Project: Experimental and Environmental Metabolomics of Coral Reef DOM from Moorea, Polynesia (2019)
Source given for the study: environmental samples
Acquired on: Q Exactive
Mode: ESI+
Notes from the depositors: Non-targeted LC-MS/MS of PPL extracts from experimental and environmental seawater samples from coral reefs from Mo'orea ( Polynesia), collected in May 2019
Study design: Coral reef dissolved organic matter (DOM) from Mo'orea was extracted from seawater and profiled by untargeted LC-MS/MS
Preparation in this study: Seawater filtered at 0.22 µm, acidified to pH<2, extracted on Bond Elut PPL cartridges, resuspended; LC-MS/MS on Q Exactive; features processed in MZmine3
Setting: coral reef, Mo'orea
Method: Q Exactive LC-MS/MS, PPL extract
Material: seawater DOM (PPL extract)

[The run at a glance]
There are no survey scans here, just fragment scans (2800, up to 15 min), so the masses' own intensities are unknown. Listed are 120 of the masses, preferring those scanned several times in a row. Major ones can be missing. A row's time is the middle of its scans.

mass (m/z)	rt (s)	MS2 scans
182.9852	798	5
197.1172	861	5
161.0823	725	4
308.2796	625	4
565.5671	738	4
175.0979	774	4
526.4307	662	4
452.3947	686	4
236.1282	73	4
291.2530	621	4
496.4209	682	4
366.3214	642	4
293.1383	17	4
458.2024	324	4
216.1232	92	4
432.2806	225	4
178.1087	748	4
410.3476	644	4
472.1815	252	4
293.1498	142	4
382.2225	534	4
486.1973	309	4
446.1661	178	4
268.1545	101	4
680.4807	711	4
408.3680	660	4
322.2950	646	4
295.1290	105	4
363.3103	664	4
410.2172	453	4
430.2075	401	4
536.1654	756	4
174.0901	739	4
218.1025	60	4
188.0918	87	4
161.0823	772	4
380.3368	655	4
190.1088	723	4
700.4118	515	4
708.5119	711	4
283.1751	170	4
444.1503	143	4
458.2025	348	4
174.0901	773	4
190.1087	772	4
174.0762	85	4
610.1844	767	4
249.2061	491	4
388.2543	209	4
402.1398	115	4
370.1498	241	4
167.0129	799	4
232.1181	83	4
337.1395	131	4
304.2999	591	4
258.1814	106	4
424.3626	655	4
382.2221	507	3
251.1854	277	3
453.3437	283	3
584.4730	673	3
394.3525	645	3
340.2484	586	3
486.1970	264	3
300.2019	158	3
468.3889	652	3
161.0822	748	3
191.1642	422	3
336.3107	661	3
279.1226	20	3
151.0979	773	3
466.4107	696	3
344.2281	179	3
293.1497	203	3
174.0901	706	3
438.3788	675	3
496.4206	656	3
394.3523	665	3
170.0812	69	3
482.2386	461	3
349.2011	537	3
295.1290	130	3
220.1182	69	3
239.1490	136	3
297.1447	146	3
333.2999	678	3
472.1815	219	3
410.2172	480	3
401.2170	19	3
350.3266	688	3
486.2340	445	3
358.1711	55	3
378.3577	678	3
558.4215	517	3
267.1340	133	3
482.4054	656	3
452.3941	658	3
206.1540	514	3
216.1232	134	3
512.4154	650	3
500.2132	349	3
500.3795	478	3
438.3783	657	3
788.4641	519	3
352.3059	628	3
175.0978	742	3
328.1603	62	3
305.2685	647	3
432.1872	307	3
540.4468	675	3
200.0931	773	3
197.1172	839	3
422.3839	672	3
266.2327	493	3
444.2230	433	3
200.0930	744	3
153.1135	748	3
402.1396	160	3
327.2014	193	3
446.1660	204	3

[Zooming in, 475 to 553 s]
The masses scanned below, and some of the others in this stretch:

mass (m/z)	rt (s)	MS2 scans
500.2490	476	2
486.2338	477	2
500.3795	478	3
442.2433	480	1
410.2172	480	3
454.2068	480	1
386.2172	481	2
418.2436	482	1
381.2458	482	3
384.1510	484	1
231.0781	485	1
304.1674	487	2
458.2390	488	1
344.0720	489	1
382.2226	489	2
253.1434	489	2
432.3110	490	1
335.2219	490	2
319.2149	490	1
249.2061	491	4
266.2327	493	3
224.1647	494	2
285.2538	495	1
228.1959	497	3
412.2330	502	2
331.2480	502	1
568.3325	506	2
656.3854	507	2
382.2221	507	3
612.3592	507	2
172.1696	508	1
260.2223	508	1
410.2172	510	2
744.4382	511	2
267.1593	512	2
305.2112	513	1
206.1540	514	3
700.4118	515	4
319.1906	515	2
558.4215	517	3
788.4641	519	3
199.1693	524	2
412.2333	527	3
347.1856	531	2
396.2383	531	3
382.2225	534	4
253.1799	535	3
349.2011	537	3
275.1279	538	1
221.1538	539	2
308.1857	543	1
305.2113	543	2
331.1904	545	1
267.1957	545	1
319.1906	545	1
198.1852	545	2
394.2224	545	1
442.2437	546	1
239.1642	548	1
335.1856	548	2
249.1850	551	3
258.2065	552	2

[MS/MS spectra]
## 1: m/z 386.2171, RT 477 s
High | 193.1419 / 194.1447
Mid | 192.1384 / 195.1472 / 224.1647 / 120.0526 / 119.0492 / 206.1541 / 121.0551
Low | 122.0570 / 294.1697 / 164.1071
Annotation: Neutral losses: C6H10O5 to 224.1647, C6H12O6 to 206.1541. Ion formula C19H32NO7+; adduct and structure open. A better scan would help confirm this.

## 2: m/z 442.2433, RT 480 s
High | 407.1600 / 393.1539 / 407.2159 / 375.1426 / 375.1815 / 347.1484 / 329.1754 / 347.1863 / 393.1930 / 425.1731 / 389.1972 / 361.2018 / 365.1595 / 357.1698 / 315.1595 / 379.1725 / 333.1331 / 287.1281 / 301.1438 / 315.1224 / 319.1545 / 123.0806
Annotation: Likely formula C22H32O8 ([M+NH4]+, ion C22H36NO8+). Estimated probability 0.94.

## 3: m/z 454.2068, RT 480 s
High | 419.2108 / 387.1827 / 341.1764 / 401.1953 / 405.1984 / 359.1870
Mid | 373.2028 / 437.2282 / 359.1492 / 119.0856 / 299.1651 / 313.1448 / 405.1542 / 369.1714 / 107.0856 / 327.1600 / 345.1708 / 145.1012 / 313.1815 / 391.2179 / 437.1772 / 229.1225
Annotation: Ion formula C22H32NO9+; adduct and structure open. Estimated probability 0.91.

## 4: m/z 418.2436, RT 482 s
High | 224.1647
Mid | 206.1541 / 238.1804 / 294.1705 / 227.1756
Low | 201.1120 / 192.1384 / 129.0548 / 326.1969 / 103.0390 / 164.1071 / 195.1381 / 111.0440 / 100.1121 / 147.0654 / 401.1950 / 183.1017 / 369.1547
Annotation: Neutral losses: C6H12O6 to 238.1804. Best ion formula, uncertain: C20H36NO8+. Estimated probability 0.74.

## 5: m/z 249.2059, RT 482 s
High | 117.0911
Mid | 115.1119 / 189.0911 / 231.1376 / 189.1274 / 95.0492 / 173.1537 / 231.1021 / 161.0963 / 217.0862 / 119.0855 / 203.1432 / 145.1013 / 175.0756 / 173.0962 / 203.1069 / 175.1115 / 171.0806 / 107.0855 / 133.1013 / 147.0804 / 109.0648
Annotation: Likely formula C13H28O4 ([M+H]+, ion C13H29O4+).

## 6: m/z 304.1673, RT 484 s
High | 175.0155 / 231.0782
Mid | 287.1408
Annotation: Likely formula C14H23O4P ([M+NH4]+, ion C14H27NO4P+). Estimated probability 0.97.
Structure candidates for C14H23O4P [M+NH4]+, most likely first:
dibutyl phenyl phosphate, CCCCOP(=O)(OCCCC)Oc1ccccc1: 0.10
(2,4-ditert-butylphenyl) dihydrogen phosphate, CC(C)(C)c1ccc(OP(=O)(O)O)c(C(C)(C)C)c1: 0.09
(3,5-ditert-butylphenyl) dihydrogen phosphate, CC(C)(C)c1cc(OP(=O)(O)O)cc(C(C)(C)C)c1: 0.05
other: 0.76

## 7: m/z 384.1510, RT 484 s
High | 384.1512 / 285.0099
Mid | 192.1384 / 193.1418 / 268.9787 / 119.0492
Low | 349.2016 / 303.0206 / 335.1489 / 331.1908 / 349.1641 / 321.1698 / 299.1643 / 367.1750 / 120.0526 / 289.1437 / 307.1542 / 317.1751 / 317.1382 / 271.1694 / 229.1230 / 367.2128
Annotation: Likely siloxane background ion. A better scan would help confirm this. Estimated probability 0.93.

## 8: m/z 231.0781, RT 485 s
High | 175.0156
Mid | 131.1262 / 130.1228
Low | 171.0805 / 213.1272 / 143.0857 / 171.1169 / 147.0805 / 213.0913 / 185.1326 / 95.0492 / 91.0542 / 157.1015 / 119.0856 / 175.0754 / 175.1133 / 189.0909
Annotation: Neutral losses: C4H8 to 175.0156. Best ion formula, uncertain: C12H16KO2+. Another ion of the same compound would help confirm this. Estimated probability 0.66.

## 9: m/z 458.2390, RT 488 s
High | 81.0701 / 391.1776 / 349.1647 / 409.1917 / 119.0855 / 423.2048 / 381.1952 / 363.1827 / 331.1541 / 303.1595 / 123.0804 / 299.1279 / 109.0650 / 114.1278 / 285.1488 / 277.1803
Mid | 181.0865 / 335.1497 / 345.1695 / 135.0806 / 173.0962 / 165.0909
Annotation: Ion formula C22H36NO9+; adduct and structure open. Estimated probability 0.99.

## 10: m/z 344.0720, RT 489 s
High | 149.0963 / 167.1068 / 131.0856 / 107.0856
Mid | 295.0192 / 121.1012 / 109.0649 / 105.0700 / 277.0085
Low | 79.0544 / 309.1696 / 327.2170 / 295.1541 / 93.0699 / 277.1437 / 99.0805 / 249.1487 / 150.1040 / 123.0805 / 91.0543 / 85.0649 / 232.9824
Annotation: Small ions: 131.0856 C10H11+, 121.1012 C9H13+, 109.0649 C7H9O+, 107.0856 C8H11+, 105.0700 C8H9+. Tentative formulas, best first: C15H19ClNO4S+ 0.08. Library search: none.

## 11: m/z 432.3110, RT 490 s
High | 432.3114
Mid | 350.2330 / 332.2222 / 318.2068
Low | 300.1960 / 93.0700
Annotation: Likely formula C26H41NO4 ([M+H]+, ion C26H42NO4+). Estimated probability 0.84.

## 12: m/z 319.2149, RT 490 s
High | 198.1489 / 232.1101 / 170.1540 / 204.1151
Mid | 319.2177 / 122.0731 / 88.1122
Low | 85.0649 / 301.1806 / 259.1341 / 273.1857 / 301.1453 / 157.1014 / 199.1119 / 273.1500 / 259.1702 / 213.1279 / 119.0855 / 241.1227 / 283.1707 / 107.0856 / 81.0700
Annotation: Small ions: 170.1540 C10H20NO+, 88.1122 C5H14N+, 85.0649 C5H9O+. No formula scored well. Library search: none.

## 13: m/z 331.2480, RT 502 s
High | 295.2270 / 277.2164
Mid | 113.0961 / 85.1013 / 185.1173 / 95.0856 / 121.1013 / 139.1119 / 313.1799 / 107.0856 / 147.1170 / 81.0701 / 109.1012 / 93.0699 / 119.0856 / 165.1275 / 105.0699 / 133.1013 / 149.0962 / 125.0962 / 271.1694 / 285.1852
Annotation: Likely formula C18H34O5 ([M+H]+, ion C18H35O5+). Estimated probability 0.94.

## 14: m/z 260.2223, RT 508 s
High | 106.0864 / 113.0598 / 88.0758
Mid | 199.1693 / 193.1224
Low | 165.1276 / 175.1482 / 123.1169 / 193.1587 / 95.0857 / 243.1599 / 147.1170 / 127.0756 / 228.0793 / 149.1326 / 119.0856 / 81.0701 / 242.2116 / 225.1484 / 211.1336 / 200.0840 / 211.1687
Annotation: Ion formula C14H30NO3+; adduct and structure open. Estimated probability 1.00. Likely class: Fatty Acyls.

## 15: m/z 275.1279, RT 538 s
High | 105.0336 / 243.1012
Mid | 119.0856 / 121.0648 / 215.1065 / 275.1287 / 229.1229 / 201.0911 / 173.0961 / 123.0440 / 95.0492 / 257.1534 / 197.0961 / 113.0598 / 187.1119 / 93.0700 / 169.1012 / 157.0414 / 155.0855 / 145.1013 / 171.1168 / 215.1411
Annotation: Ion formula C16H19O4+; adduct and structure open. Estimated probability 1.00.

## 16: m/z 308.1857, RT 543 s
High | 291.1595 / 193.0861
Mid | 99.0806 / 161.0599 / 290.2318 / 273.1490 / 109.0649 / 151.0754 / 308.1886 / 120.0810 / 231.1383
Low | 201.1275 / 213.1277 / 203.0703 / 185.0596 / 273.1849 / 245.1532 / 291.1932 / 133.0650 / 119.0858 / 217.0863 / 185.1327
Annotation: Likely formula C17H22O4 ([M+NH4]+, ion C17H26NO4+). Estimated probability 0.97.

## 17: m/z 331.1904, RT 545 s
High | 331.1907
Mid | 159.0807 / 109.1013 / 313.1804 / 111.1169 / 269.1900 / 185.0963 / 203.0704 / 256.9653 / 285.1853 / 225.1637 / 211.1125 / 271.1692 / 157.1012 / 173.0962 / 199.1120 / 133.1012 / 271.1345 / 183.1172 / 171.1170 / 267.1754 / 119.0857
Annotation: Ion formula C20H27O4+; adduct and structure open. Estimated probability 1.00.

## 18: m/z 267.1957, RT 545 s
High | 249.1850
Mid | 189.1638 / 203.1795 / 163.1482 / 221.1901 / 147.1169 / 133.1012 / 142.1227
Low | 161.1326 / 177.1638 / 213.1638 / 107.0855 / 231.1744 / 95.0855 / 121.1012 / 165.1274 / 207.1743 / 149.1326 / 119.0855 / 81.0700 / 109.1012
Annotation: Likely formula C16H26O3 ([M+H]+, ion C16H27O3+). Estimated probability 0.96.

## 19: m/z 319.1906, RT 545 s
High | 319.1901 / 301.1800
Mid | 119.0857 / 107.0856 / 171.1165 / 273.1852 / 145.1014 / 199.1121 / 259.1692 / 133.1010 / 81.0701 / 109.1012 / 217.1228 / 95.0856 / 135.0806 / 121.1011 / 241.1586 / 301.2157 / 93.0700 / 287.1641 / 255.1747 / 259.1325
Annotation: Ion formula C19H27O4+; adduct and structure open. Estimated probability 1.00.

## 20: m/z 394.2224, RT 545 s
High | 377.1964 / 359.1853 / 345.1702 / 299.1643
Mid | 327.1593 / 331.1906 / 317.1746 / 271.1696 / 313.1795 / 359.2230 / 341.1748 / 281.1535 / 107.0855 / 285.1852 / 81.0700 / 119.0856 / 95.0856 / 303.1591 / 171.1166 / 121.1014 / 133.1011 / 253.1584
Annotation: Likely formula C21H28O6 ([M+NH4]+, ion C21H32NO6+). Estimated probability 0.94.

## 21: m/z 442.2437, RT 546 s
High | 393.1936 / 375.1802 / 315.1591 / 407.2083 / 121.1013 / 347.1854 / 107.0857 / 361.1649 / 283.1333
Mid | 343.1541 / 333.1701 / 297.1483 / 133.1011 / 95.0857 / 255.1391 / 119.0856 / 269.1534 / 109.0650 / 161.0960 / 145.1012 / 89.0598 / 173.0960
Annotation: Likely formula C22H32O8 ([M+NH4]+, ion C22H36NO8+). Estimated probability 0.96.

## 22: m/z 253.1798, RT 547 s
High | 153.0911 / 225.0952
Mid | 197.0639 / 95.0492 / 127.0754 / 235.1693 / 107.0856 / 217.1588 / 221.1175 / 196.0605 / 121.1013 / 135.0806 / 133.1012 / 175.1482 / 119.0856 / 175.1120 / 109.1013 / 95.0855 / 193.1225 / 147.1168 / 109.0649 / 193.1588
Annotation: Ion formula C15H25O3+; adduct and structure open. Estimated probability 1.00.

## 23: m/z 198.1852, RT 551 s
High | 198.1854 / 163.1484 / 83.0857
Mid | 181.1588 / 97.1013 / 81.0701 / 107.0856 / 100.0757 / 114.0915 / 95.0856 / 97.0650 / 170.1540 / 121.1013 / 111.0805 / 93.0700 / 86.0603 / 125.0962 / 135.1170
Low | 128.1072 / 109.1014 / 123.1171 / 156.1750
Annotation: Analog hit: 3-hydroxylauric acid | CCCCCCCCCC(O)CC(=O)O | [M+H-H2O]+ | delta -0.9840 | +HN -O. Ion formula C12H24NO+. Probably O replaced by NH (such as acid to amide); the site is not known.

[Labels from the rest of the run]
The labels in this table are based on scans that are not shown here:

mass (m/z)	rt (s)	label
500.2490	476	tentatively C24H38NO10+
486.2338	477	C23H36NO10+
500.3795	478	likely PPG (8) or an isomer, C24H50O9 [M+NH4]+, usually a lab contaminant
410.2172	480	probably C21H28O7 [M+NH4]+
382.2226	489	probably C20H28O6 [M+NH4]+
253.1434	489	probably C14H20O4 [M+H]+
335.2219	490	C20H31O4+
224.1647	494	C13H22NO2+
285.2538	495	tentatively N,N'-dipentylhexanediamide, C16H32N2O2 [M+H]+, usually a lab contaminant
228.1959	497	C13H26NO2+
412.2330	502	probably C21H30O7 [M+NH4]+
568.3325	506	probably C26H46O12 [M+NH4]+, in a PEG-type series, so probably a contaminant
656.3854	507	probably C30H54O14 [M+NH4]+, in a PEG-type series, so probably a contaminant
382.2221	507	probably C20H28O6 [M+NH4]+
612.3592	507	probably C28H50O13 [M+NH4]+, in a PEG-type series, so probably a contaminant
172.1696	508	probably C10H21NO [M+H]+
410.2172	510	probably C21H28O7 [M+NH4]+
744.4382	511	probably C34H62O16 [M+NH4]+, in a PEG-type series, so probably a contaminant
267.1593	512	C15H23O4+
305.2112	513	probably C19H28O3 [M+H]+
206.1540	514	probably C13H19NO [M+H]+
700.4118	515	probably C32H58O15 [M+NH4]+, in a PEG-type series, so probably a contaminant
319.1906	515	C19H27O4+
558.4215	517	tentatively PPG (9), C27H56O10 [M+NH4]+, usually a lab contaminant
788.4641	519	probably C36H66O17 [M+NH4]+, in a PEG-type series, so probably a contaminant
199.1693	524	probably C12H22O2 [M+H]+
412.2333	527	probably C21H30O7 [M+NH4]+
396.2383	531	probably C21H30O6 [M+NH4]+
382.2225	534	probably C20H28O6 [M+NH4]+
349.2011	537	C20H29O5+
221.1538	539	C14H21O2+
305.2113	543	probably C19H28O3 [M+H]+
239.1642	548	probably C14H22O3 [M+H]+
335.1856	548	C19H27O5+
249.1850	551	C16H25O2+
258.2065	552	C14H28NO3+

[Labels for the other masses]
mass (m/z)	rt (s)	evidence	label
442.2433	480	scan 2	probably C22H32O8 [M+NH4]+
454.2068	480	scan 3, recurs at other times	C22H32NO9+ (perhaps background, or a peak's tail)
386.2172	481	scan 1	probably C19H32NO7+
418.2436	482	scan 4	tentatively C20H36NO8+
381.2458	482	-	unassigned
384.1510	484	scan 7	probably a siloxane background ion
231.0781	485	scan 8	tentatively C12H16KO2+
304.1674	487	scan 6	probably C14H23O4P [M+NH4]+
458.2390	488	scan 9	C22H36NO9+
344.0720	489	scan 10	unassigned
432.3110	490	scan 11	probably C26H41NO4 [M+H]+
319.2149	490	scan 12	unassigned
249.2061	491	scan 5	probably C13H28O4 [M+H]+
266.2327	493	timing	probably [M+NH4]+ of the molecule that gives 249.2061 (C13H28O4)
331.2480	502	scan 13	probably C18H34O5 [M+H]+
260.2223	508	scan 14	C14H30NO3+
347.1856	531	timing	probably [M+H-H2O]+ of the molecule that gives 382.2225 (C20H28O6)
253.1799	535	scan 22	C15H25O3+
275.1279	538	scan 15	C16H19O4+
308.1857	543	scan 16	probably C17H22O4 [M+NH4]+
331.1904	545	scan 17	C20H27O4+
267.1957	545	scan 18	probably C16H26O3 [M+H]+
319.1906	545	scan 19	C19H27O4+
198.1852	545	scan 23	C12H24NO+
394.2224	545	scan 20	probably C21H28O6 [M+NH4]+
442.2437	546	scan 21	probably C22H32O8 [M+NH4]+

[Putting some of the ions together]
- At 491 s, 2 masses probably come from one molecule, C13H28O4: 249.2061 [M+H]+ and 266.2327 [M+NH4]+.
- At 534 s, 2 masses probably come from one molecule, C20H28O6: 382.2225 [M+NH4]+ and 347.1856 [M+H-H2O]+.